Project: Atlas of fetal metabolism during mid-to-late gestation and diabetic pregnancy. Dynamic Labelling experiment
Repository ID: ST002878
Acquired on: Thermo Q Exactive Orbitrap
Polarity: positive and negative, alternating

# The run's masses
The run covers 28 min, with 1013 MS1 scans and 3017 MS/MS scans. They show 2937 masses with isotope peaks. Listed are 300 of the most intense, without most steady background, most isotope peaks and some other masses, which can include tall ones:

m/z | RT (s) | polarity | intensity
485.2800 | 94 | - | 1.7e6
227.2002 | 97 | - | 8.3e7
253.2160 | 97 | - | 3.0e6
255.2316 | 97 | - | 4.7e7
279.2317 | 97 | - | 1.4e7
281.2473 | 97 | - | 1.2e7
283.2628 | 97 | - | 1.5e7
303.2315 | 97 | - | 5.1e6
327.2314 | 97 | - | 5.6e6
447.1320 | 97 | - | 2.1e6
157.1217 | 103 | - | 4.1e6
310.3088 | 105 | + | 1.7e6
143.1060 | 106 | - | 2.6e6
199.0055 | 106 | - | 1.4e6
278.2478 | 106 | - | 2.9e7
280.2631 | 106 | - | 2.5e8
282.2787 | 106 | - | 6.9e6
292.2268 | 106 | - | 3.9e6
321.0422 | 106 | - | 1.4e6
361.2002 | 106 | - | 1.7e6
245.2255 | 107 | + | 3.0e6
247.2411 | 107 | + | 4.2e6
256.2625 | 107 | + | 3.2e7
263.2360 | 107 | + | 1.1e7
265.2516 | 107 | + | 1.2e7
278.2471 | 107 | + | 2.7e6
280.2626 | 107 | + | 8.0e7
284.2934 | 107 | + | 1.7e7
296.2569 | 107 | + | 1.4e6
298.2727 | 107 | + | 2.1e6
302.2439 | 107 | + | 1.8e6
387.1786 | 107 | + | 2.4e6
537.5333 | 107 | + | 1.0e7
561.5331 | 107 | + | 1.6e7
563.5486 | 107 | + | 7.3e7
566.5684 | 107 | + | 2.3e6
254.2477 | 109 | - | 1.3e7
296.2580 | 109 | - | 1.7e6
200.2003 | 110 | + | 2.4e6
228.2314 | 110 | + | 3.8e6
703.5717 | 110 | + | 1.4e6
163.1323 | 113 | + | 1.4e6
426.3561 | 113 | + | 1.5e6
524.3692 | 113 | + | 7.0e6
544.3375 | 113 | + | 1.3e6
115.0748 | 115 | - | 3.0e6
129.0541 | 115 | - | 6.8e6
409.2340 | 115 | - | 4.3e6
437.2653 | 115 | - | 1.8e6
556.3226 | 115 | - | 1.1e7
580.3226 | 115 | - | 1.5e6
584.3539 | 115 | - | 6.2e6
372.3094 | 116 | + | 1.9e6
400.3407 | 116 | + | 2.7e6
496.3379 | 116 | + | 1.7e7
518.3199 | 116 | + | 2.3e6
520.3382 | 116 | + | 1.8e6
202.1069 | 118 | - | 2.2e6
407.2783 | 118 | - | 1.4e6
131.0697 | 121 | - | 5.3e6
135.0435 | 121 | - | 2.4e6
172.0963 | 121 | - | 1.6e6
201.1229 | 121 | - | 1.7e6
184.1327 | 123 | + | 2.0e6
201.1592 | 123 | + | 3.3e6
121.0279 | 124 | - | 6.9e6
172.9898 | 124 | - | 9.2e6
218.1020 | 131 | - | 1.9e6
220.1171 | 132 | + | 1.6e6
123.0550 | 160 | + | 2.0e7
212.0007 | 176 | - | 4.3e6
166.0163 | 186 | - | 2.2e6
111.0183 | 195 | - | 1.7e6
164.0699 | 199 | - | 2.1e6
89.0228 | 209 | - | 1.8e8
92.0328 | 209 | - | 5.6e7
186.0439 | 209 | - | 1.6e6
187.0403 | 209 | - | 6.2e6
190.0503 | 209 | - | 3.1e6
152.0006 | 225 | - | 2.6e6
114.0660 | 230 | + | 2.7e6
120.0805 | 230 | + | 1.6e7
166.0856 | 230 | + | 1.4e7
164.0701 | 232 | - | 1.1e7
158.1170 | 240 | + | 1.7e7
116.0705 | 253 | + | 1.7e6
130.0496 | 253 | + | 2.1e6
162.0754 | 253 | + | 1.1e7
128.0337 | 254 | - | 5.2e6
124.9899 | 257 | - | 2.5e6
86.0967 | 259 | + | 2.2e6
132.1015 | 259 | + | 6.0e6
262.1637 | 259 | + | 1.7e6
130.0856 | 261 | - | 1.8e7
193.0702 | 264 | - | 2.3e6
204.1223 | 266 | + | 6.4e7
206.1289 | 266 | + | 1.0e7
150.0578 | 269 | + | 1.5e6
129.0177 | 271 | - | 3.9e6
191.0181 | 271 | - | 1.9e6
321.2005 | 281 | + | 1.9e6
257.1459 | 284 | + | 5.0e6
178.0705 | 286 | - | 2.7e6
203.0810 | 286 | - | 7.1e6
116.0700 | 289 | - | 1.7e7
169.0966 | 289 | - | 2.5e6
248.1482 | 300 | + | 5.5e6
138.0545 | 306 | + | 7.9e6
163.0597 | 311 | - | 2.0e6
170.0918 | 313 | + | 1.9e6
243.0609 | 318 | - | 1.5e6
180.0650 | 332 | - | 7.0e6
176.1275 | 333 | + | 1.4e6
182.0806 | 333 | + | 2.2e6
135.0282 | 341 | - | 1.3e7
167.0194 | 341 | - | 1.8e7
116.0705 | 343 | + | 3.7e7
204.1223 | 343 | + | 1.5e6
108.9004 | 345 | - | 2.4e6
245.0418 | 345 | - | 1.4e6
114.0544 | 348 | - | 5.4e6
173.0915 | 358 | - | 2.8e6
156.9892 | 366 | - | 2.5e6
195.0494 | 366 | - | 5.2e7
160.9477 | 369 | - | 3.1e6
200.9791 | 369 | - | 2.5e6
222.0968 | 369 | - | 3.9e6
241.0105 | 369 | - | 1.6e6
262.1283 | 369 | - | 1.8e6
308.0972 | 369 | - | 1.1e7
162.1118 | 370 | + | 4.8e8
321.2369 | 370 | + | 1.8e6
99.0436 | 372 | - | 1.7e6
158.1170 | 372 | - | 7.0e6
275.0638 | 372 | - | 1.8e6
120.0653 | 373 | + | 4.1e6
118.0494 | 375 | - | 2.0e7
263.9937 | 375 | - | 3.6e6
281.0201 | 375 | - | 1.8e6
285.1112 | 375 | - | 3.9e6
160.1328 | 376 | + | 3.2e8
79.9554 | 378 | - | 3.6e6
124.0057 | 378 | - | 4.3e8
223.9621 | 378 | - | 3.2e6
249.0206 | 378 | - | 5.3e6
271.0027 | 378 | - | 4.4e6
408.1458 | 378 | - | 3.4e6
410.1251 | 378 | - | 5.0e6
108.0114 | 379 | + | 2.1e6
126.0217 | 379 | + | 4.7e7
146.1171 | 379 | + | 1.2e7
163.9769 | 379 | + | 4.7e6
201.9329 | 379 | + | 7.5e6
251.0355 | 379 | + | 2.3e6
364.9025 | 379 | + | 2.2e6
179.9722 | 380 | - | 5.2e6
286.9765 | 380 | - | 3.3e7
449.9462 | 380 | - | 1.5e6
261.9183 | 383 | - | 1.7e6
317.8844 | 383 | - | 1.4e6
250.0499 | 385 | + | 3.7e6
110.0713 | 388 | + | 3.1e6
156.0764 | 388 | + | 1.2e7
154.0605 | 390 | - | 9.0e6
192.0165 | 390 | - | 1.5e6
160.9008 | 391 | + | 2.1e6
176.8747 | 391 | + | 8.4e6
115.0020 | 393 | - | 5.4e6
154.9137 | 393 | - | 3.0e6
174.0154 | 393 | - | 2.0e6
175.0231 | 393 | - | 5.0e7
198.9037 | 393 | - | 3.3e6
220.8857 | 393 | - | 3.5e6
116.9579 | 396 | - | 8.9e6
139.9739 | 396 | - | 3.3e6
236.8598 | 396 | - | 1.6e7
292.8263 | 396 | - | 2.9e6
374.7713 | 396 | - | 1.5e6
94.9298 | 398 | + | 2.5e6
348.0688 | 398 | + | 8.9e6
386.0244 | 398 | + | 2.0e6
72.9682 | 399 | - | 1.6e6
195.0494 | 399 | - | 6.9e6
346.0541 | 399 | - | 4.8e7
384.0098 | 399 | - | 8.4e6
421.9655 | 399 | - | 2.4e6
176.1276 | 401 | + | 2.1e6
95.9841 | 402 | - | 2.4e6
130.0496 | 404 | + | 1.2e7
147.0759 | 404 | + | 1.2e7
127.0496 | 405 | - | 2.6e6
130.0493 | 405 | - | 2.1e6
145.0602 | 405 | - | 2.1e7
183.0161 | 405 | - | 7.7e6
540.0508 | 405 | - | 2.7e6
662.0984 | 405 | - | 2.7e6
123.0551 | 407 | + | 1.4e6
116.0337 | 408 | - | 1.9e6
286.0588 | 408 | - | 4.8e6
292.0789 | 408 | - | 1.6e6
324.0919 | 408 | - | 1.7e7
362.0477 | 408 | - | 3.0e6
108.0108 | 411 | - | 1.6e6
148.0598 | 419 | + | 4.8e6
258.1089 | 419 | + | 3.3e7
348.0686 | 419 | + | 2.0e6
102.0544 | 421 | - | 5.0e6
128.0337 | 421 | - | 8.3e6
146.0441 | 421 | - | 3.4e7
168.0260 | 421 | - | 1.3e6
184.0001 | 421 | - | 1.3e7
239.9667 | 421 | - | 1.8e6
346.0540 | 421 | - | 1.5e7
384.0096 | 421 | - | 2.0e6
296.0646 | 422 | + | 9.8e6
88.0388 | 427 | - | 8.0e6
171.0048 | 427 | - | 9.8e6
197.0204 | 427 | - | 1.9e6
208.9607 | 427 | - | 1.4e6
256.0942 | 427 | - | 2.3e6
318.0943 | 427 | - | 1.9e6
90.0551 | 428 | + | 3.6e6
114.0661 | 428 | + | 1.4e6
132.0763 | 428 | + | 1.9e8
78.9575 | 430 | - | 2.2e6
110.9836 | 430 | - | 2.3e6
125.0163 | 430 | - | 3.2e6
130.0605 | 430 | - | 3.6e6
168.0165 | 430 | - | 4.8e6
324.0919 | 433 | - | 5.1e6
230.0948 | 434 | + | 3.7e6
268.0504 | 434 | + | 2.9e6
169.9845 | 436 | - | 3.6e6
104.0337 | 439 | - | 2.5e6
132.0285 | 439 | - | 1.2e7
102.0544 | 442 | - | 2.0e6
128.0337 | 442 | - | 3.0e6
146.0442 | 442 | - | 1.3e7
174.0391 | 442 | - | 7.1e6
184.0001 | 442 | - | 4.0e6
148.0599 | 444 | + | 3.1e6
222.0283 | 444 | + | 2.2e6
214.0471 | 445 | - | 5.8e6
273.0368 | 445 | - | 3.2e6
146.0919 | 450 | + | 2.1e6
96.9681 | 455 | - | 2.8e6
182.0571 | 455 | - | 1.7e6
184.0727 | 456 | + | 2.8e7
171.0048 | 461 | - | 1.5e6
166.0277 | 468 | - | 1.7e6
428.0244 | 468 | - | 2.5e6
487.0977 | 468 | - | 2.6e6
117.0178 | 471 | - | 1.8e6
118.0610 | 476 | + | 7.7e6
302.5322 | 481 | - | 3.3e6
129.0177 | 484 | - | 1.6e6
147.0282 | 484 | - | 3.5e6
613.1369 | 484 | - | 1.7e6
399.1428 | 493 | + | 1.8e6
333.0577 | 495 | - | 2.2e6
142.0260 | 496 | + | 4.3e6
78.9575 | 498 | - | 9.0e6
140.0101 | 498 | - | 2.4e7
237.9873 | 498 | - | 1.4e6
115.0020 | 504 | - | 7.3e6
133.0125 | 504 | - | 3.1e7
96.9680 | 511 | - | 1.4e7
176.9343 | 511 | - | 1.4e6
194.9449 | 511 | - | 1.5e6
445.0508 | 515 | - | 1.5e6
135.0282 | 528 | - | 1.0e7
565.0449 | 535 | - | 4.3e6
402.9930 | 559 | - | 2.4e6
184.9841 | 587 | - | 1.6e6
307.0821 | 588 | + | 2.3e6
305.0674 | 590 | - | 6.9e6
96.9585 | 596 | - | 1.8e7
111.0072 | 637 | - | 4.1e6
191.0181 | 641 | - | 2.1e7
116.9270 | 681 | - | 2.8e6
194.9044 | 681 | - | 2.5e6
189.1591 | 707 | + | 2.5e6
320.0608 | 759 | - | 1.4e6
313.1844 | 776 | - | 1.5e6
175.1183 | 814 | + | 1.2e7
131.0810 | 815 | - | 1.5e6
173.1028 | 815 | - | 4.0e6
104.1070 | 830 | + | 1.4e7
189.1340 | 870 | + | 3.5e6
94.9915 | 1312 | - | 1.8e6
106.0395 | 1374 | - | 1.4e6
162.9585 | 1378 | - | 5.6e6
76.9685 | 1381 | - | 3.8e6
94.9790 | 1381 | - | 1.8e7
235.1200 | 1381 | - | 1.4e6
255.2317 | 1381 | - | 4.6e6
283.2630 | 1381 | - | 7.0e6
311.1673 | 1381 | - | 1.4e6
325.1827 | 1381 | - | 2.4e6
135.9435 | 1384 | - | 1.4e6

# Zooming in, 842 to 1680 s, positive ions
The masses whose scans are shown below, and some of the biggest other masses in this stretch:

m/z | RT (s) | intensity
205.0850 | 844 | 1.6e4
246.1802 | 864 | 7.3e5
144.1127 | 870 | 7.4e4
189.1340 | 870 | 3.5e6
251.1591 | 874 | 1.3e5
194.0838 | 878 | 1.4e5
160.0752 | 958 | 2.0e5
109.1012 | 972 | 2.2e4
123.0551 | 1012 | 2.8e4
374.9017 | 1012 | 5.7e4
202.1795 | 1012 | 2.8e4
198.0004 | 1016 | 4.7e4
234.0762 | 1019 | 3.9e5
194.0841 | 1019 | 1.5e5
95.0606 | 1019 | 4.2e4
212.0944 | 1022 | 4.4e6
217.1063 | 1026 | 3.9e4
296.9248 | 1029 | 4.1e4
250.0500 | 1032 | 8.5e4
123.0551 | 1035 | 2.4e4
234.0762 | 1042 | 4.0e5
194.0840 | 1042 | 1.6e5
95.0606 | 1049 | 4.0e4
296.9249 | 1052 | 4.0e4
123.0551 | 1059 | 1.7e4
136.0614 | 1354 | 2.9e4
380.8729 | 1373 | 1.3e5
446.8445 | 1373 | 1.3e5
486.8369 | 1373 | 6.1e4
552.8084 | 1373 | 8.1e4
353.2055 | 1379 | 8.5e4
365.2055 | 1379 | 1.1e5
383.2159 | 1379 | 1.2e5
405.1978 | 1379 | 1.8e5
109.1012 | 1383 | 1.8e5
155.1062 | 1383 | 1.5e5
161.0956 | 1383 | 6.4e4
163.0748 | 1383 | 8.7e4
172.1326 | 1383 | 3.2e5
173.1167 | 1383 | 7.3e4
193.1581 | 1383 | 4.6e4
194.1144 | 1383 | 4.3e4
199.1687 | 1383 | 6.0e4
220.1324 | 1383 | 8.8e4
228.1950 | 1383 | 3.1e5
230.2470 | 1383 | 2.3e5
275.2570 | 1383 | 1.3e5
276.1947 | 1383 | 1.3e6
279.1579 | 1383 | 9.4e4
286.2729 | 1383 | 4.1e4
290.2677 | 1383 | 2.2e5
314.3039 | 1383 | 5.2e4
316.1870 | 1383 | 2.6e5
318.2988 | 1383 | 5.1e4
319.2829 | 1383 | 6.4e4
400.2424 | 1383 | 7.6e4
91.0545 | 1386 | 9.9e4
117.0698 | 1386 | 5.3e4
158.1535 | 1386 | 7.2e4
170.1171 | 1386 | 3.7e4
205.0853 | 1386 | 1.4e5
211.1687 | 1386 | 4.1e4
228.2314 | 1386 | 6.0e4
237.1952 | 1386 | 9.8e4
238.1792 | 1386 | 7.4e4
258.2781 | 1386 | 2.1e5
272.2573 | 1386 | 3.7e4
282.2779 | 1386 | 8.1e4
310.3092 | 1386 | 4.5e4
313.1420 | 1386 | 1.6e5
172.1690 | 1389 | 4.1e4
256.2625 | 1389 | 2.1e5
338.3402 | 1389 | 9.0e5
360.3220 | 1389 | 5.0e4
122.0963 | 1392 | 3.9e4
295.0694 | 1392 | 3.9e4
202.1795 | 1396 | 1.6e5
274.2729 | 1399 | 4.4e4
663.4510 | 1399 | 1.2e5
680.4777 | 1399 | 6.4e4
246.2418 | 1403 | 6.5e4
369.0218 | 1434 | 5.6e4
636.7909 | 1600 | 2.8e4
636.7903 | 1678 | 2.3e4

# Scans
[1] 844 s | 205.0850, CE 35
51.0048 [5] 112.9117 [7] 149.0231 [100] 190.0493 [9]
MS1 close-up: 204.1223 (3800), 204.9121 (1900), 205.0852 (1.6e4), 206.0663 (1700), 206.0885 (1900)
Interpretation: The ion is C12H13O3+. Estimated probability 0.92.
Fragment ions:
  149.0231 C8H5O3+
Structure candidates for C12H14O4 [M+H-H2O]+, most likely first:
  27% Diethyl phthalate, CCOC(=O)c1ccccc1C(=O)OCC
  73% something else

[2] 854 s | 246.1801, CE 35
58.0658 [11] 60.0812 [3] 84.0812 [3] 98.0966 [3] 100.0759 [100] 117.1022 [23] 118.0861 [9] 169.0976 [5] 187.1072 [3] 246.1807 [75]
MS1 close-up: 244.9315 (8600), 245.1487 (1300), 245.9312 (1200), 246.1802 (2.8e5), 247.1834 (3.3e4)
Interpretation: Likely formula C11H24N3O3 ([M]+, ion C11H24N3O3+). Estimated probability 0.71. Likely class: Carboxylic acids and derivatives.
Fragment ions:
  58.0658 C3H8N+
  100.0759 C5H10NO+
  117.1022 C5H13N2O+
  118.0861 C5H12NO2+
  169.0976 C8H13N2O2+
  246.1807 C11H24N3O3+ precursor
Structure candidates for C11H24N3O3 [M]+, most likely first:
  22% C[N+](C)(C)CC(=O)NCCCCC(N)C(=O)O
  12% C[N+](C)(C)CC(=O)NC(CCCCN)C(=O)O (in silico)
  66% something else

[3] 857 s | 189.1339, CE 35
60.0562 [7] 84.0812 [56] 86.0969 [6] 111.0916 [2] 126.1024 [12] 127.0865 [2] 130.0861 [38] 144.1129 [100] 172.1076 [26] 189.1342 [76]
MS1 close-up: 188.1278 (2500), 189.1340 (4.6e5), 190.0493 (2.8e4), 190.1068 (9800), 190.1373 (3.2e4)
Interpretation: Homoarginine, C7H16N4O2, [M+H]+, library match (level 2). SMILES NC(CCCCNC(=N)N)C(=O)O. (Carboxylic acids and derivatives).
Fragment ions:
  84.0812 C5H10N+
  86.0969 C5H12N+
  111.0916 C6H11N2+
  126.1024 C6H12N3+
  127.0865 C6H11N2O+
  130.0861 C6H12NO2+
  144.1129 C6H14N3O+
  172.1076 C7H14N3O2+
  189.1342 C7H17N4O2+ precursor

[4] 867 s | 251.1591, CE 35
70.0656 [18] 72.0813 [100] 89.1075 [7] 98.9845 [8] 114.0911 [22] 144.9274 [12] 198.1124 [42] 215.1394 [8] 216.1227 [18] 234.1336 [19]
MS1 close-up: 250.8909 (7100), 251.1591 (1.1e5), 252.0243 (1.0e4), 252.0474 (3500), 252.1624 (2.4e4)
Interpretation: Likely formula C10H22N2O5 ([M+H]+, ion C10H23N2O5+). Estimated probability 0.90.
Fragment ions:
  70.0656 C4H8N+
  72.0813 C4H10N+
  89.1075 C4H13N2+
  114.0911 C6H12NO+
  198.1124 C10H16NO3+
  215.1394 C10H19N2O3+
  216.1227 C10H18NO4+
  234.1336 C10H20NO5+
Structure candidates for C10H22N2O5 [M+H]+, most likely first:
  4% NCCCCNC1C(O)OC(CO)C(O)C1O (in silico)
  4% NCCCCNC(C=O)C(O)C(O)C(O)CO (in silico)
  3% NCCCCNCC(=O)C(O)C(O)C(O)CO (in silico)
  89% something else

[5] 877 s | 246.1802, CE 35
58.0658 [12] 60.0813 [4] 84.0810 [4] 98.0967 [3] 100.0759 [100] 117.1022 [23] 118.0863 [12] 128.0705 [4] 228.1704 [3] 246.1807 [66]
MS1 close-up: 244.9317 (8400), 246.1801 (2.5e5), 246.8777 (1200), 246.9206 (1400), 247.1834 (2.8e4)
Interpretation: Likely formula C11H24N3O3 ([M]+, ion C11H24N3O3+). Estimated probability 0.71. Likely class: Carboxylic acids and derivatives.
Fragment ions:
  58.0658 C3H8N+
  60.0813 C3H10N+
  100.0759 C5H10NO+
  117.1022 C5H13N2O+
  118.0863 C5H12NO2+
  246.1807 C11H24N3O3+ precursor
Structure candidates for C11H24N3O3 [M]+, most likely first:
  22% C[N+](C)(C)CC(=O)NCCCCC(N)C(=O)O
  12% C[N+](C)(C)CC(=O)NC(CCCCN)C(=O)O (in silico)
  66% something else

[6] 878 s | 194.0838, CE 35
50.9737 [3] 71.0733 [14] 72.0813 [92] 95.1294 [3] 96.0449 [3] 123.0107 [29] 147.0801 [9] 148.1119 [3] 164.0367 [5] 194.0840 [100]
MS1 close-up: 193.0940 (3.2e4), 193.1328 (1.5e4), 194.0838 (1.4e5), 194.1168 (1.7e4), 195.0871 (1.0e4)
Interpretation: Ion formula probably C7H16NO3S+. Estimated probability 0.77.
Fragment ions:
  72.0813 C4H10N+
  123.0107 C3H7O3S+
  164.0367 C5H10NO3S+
  194.0840 C7H16NO3S+ precursor

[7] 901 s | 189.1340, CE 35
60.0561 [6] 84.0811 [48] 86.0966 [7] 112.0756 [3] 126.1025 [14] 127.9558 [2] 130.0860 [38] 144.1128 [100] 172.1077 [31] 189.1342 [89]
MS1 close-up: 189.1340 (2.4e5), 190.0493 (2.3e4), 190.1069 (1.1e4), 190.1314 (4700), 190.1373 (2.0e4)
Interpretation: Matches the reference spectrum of Homoarginine. Formula C7H16N4O2, ion [M+H]+, structure N=C(N)NCCCCC(N)C(=O)O. Belongs to Organic acids and derivatives > Carboxylic acids and derivatives.
Fragment ions:
  84.0811 C5H10N+
  86.0966 C5H12N+
  126.1025 C6H12N3+
  130.0860 C6H12NO2+
  144.1128 C6H14N3O+
  172.1077 C7H14N3O2+
  189.1342 C7H17N4O2+ precursor

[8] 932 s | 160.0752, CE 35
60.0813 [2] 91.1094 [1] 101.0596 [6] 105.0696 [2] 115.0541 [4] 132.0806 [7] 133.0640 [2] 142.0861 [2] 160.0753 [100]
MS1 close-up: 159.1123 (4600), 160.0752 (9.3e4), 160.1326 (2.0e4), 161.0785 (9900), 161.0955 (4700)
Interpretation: The ion is C10H10NO+. Estimated probability 1.00.
Fragment ions:
  105.0696 C8H9+
  115.0541 C9H7+
  132.0806 C9H10N+
  133.0640 C9H9O+
  160.0753 C10H10NO+ precursor

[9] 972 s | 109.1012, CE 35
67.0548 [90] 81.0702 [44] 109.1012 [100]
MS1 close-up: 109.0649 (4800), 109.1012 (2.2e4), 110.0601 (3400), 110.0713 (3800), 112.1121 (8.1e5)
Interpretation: The ion is C8H13+. Estimated probability 1.00.
Fragment ions:
  67.0548 C5H7+
  81.0702 C6H9+
  109.1012 C8H13+ precursor

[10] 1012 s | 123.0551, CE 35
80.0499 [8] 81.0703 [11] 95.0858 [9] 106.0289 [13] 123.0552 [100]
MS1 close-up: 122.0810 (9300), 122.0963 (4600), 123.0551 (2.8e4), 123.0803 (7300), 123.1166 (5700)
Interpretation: Tentatively Nicotinamide, NC(=O)c1cccnc1 (C6H6N2O, [M+H]+). Estimated probability 0.68. Likely class: Pyridines and derivatives. This scan alone may not settle the call.
Fragment ions:
  80.0499 C5H6N+
  106.0289 C6H4NO+
  123.0552 C6H7N2O+ precursor
Structure candidates for C6H6N2O [M+H]+, most likely first:
  68% Nicotinamide, NC(=O)c1cccnc1
  4% 5-methanimidoyl-1H-pyridin-2-one, N=Cc1ccc(=O)[nH]c1
  3% 2,4-diazabicyclo[4.2.0]octa-1(6),4-dien-3-one, O=c1ncc2c([nH]1)CC2
  25% something else

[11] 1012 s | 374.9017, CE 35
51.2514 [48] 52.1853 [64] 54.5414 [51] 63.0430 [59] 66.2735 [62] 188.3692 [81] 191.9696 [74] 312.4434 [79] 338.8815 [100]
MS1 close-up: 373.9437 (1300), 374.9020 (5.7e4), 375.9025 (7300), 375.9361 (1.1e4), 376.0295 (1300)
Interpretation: Likely inorganic or metal-containing ion. This scan alone may not settle the call. Estimated probability 0.78.

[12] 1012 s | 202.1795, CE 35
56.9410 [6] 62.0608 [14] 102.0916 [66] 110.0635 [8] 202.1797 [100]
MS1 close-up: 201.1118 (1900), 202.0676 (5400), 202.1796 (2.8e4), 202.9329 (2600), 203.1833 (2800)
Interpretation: Likely 4-Hydroxy-1-(2-hydroxyethyl)-2,2,6,6-tetramethylpiperidine, CC1(C)CC(O)CC(C)(C)N1CCO (C11H23NO2, [M+H]+). Estimated probability 0.77.
Fragment ions:
  62.0608 C2H8NO+
  102.0916 C5H12NO+
  202.1797 C11H24NO2+ precursor
Structure candidates for C11H23NO2 [M+H]+, most likely first:
  77% 4-Hydroxy-1-(2-hydroxyethyl)-2,2,6,6-tetramethylpiperidine, CC1(C)CC(O)CC(C)(C)N1CCO
  23% something else

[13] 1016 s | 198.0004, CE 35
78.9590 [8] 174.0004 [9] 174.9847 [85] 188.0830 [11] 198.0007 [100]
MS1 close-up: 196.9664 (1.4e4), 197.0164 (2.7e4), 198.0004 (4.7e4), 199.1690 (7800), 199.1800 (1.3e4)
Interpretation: Likely inorganic or metal-containing ion. Estimated probability 0.65.

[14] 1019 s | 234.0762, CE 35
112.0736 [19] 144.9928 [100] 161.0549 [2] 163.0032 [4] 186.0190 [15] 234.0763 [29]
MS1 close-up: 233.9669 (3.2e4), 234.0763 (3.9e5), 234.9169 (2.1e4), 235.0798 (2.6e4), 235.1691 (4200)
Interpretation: Tentatively C[N+](C)(CCO)CCCS(=O)(=O)[O-] (C7H17NO4S, [M+Na]+). Estimated probability 0.53. Likely class: Organic sulfonic acids and derivatives.
Fragment ions:
  112.0736 C4H11NNaO+
  144.9928 C3H6NaO3S+
  234.0763 C7H17NNaO4S+ precursor
Structure candidates for C7H17NO4S [M+Na]+, most likely first:
  53% C[N+](C)(CCO)CCCS(=O)(=O)[O-]
  47% something else

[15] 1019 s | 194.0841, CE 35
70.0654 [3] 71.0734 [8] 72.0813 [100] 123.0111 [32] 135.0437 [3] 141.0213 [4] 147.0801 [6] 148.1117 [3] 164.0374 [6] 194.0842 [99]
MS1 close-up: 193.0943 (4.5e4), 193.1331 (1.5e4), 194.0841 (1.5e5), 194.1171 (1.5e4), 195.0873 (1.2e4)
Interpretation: Ion formula probably C7H16NO3S+. Estimated probability 0.77.
Fragment ions:
  72.0813 C4H10N+
  123.0111 C3H7O3S+
  164.0374 C5H10NO3S+
  194.0842 C7H16NO3S+ precursor

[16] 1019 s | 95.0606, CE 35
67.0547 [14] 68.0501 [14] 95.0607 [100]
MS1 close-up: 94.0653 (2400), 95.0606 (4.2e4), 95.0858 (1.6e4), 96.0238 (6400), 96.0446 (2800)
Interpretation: Likely formula C5H6N2 ([M+H]+, ion C5H7N2+). Estimated probability 0.75.
Fragment ions:
  68.0501 C4H6N+
  95.0607 C5H7N2+ precursor
Structure candidates for C5H6N2 [M+H]+, most likely first:
  18% 2-methylpyrazine, Cc1cnccn1
  7% 1-Vinylimidazole, C=Cn1ccnc1
  75% something else

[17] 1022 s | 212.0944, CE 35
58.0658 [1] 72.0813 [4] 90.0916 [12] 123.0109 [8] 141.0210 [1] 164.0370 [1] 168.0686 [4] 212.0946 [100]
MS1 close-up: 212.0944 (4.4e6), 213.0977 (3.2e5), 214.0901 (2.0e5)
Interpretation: The ion is C7H18NO4S+. Estimated probability 1.00. Likely class: Organic sulfonic acids and derivatives.
Fragment ions:
  58.0658 C3H8N+
  72.0813 C4H10N+
  90.0916 C4H12NO+
  123.0109 C3H7O3S+
  141.0210 C3H9O4S+
  164.0370 C5H10NO3S+
  168.0686 C5H14NO3S+
  212.0946 C7H18NO4S+ precursor

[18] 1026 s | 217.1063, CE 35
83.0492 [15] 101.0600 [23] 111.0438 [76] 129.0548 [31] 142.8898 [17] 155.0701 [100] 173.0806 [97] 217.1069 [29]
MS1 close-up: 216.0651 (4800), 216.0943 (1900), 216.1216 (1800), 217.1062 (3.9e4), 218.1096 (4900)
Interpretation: Likely formula C10H16O5 ([M+H]+, ion C10H17O5+). Estimated probability 0.80.
Fragment ions:
  83.0492 C5H7O+
  101.0600 C5H9O2+
  111.0438 C6H7O2+
  129.0548 C6H9O3+
  155.0701 C8H11O3+
  173.0806 C8H13O4+
  217.1069 C10H17O5+ precursor

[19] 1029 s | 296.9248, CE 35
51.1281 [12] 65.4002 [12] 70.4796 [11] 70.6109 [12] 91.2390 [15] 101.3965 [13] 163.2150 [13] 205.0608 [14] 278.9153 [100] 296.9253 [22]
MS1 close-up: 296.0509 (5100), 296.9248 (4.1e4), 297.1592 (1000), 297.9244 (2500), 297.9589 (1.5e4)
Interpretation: Likely inorganic or metal-containing ion. This scan alone may not settle the call. Estimated probability 0.78.

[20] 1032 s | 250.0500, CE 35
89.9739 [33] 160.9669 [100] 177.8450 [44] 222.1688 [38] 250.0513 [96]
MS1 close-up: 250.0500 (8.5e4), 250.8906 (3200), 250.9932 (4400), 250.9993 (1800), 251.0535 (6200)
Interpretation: Likely inorganic or metal-containing ion. Estimated probability 0.65.

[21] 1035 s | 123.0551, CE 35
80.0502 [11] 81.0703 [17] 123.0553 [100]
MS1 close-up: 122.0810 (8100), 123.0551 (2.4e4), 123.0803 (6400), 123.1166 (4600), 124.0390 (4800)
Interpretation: Ion formula probably C6H7N2O+.

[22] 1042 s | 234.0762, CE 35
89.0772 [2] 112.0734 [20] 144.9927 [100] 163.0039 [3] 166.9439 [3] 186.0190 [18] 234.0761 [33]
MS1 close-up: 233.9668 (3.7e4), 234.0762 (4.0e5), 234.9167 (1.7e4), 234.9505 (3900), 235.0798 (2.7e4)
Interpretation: Tentatively C[N+](C)(CCO)CCCS(=O)(=O)[O-] (C7H17NO4S, [M+Na]+). Estimated probability 0.53. Likely class: Organic sulfonic acids and derivatives.
Fragment ions:
  112.0734 C4H11NNaO+
  144.9927 C3H6NaO3S+
  234.0761 C7H17NNaO4S+ precursor
Structure candidates for C7H17NO4S [M+Na]+, most likely first:
  53% C[N+](C)(CCO)CCCS(=O)(=O)[O-]
  47% something else

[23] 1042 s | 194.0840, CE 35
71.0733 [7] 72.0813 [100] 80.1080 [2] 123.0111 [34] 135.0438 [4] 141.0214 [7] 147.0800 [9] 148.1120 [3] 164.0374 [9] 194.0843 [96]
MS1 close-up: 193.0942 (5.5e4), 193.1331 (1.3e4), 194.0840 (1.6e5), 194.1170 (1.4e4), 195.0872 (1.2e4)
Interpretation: Ion formula probably C7H16NO3S+. Estimated probability 0.77.
Fragment ions:
  72.0813 C4H10N+
  123.0111 C3H7O3S+
  164.0374 C5H10NO3S+
  194.0843 C7H16NO3S+ precursor

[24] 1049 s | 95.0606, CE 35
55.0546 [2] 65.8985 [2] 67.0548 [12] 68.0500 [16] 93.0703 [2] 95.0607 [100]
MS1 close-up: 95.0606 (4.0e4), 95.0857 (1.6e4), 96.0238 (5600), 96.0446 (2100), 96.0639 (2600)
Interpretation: Likely formula C5H6N2 ([M+H]+, ion C5H7N2+). Estimated probability 0.93.
Fragment ions:
  55.0546 C4H7+
  68.0500 C4H6N+
  95.0607 C5H7N2+ precursor
Structure candidates for C5H6N2 [M+H]+, most likely first:
  37% 2-methylpyrazine, Cc1cnccn1
  63% something else

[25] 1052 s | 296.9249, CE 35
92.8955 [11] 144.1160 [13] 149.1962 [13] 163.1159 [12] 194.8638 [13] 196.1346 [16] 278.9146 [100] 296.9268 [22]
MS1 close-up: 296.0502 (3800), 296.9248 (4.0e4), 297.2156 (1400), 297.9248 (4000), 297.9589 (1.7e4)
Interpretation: Likely inorganic or metal-containing ion. This scan alone may not settle the call. Estimated probability 0.78.

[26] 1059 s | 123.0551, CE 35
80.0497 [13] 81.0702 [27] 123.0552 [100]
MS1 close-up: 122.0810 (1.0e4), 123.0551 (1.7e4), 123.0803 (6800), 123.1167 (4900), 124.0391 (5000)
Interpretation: Ion formula probably C6H7N2O+.

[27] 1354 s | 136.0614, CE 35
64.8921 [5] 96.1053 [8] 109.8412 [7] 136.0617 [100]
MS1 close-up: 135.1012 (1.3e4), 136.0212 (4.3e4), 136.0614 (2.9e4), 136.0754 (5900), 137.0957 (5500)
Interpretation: Ion formula probably C5H6N5+. The spectrum may be mixed.

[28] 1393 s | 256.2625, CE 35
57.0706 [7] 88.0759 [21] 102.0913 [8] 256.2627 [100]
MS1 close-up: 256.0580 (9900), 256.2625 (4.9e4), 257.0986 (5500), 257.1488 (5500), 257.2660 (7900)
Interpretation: Likely formula C16H33NO ([M+H]+, ion C16H34NO+). Estimated probability 0.98.
Fragment ions:
  57.0706 C4H9+
  88.0759 C4H10NO+
  102.0913 C5H12NO+
  256.2627 C16H34NO+ precursor
Structure candidates for C16H33NO [M+H]+, most likely first:
  44% Palmitamide, CCCCCCCCCCCCCCCC(N)=O
  4% 4-Dodecylmorpholine, CCCCCCCCCCCCN1CCOCC1
  52% something else

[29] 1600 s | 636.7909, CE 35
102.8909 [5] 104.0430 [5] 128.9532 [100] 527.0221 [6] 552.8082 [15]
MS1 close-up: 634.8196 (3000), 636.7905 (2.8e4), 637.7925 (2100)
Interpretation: Likely inorganic or metal-containing ion. Estimated probability 0.65.

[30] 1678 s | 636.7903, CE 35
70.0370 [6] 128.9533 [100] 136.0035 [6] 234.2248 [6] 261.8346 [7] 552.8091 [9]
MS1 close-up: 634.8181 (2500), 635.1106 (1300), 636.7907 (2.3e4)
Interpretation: Likely inorganic or metal-containing ion. Estimated probability 0.65.

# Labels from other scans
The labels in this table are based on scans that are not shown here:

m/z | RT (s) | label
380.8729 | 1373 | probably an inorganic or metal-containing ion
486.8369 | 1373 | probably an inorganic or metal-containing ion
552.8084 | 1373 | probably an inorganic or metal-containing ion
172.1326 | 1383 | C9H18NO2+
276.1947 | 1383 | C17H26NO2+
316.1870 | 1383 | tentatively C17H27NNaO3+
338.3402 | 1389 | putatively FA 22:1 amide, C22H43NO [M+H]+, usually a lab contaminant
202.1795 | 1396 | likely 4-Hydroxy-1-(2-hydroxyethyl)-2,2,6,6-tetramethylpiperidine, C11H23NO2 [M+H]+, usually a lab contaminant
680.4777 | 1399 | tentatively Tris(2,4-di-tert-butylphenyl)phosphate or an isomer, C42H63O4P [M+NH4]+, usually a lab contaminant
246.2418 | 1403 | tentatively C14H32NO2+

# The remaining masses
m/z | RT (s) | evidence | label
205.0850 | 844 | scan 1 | C12H13O3+
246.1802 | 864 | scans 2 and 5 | probably C11H24N3O3 [M]+
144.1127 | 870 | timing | probably an in-source fragment of the molecule that gives 189.1340 (putatively Homoarginine)
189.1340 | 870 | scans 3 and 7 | putatively Homoarginine, C7H16N4O2 [M+H]+
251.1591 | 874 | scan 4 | probably C10H22N2O5 [M+H]+
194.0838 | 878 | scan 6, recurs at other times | tentatively C7H16NO3S+ (perhaps background, or a peak's tail)
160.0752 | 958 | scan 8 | C10H10NO+
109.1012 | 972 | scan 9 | C8H13+
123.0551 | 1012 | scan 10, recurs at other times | tentatively Nicotinamide, C6H6N2O [M+H]+ (perhaps background, or a peak's tail)
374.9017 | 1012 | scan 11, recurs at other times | probably an inorganic or metal-containing ion (perhaps background, or a peak's tail)
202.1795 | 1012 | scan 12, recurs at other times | likely 4-Hydroxy-1-(2-hydroxyethyl)-2,2,6,6-tetramethylpiperidine, C11H23NO2 [M+H]+, usually a lab contaminant (perhaps background, or a peak's tail)
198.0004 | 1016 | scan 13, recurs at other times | probably an inorganic or metal-containing ion (perhaps background, or a peak's tail)
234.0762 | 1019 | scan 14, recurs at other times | tentatively C[N+](C)(CCO)CCCS(=O)(=O)[O-], C7H17NO4S [M+Na]+, usually a lab contaminant (perhaps background, or a peak's tail)
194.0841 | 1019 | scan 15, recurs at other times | tentatively C7H16NO3S+ (perhaps background, or a peak's tail)
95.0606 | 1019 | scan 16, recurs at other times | probably C5H6N2 [M+H]+ (perhaps background, or a peak's tail)
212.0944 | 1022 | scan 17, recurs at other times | C7H18NO4S+ (perhaps background, or a peak's tail)
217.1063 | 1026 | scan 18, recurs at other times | probably C10H16O5 [M+H]+ (perhaps background, or a peak's tail)
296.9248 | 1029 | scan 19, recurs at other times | probably an inorganic or metal-containing ion (perhaps background, or a peak's tail)
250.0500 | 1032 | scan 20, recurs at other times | probably an inorganic or metal-containing ion (perhaps background, or a peak's tail)
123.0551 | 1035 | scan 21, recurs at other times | tentatively C6H7N2O+ (perhaps background, or a peak's tail)
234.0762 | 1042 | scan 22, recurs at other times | tentatively C[N+](C)(CCO)CCCS(=O)(=O)[O-], C7H17NO4S [M+Na]+, usually a lab contaminant (perhaps background, or a peak's tail)
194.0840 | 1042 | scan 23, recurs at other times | tentatively C7H16NO3S+ (perhaps background, or a peak's tail)
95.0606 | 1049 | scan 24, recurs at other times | probably C5H6N2 [M+H]+ (perhaps background, or a peak's tail)
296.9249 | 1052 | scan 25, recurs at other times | probably an inorganic or metal-containing ion (perhaps background, or a peak's tail)
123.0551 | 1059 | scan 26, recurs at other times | tentatively C6H7N2O+ (perhaps background, or a peak's tail)
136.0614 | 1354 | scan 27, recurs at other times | tentatively C5H6N5+ (the spectrum may be mixed) (perhaps background, or a peak's tail)
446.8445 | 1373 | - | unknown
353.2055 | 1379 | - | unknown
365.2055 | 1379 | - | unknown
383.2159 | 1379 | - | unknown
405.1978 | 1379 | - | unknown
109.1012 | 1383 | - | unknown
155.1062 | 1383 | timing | probably [M+H-NH3]+ of the molecule that gives 172.1326 (C9H17NO2)
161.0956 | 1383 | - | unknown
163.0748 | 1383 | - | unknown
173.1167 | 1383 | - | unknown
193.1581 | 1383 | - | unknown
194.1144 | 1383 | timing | probably [M+Na]+ of the molecule that gives 172.1326 (C9H17NO2)
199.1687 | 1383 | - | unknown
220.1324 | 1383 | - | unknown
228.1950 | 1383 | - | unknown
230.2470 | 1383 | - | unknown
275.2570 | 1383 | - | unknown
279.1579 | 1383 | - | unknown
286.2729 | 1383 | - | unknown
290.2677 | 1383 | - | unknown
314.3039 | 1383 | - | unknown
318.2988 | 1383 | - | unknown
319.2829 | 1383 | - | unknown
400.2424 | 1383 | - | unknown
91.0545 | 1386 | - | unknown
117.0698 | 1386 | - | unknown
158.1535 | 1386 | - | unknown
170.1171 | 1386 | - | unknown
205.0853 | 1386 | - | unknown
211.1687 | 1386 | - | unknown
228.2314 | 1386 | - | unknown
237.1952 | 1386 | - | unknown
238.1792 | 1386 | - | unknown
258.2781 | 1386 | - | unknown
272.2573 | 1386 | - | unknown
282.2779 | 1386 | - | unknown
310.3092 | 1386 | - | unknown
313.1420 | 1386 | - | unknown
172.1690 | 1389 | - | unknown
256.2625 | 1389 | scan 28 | probably C16H33NO [M+H]+
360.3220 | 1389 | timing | probably [M+Na]+ of the molecule that gives 338.3402 (putatively FA 22:1 amide), usually a lab contaminant
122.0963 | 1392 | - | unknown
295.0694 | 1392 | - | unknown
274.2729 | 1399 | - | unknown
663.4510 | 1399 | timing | probably [M+H]+ of the molecule that gives 680.4777 (tentatively Tris(2,4-di-tert-butylphenyl)phosphate or an isomer), usually a lab contaminant
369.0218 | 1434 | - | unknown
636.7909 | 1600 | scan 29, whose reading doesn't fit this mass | unknown
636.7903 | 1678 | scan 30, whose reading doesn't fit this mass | unknown

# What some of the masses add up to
- At 870 s, 2 masses probably come from one molecule, putatively Homoarginine (C7H16N4O2): 189.1340 [M+H]+ and 144.1127 fragment.
- At 1383 s, 3 masses probably come from one molecule, C9H17NO2: 172.1326 [M+H]+, 194.1144 [M+Na]+ and 155.1062 [M+H-NH3]+.
- At 1389 s, 2 masses probably come from one molecule, putatively FA 22:1 amide (C22H43NO), usually a lab contaminant: 338.3402 [M+H]+ and 360.3220 [M+Na]+.
- At 1399 s, 2 masses probably come from one molecule, tentatively Tris(2,4-di-tert-butylphenyl)phosphate or an isomer (C42H63O4P), usually a lab contaminant: 680.4777 [M+NH4]+ and 663.4510 [M+H]+.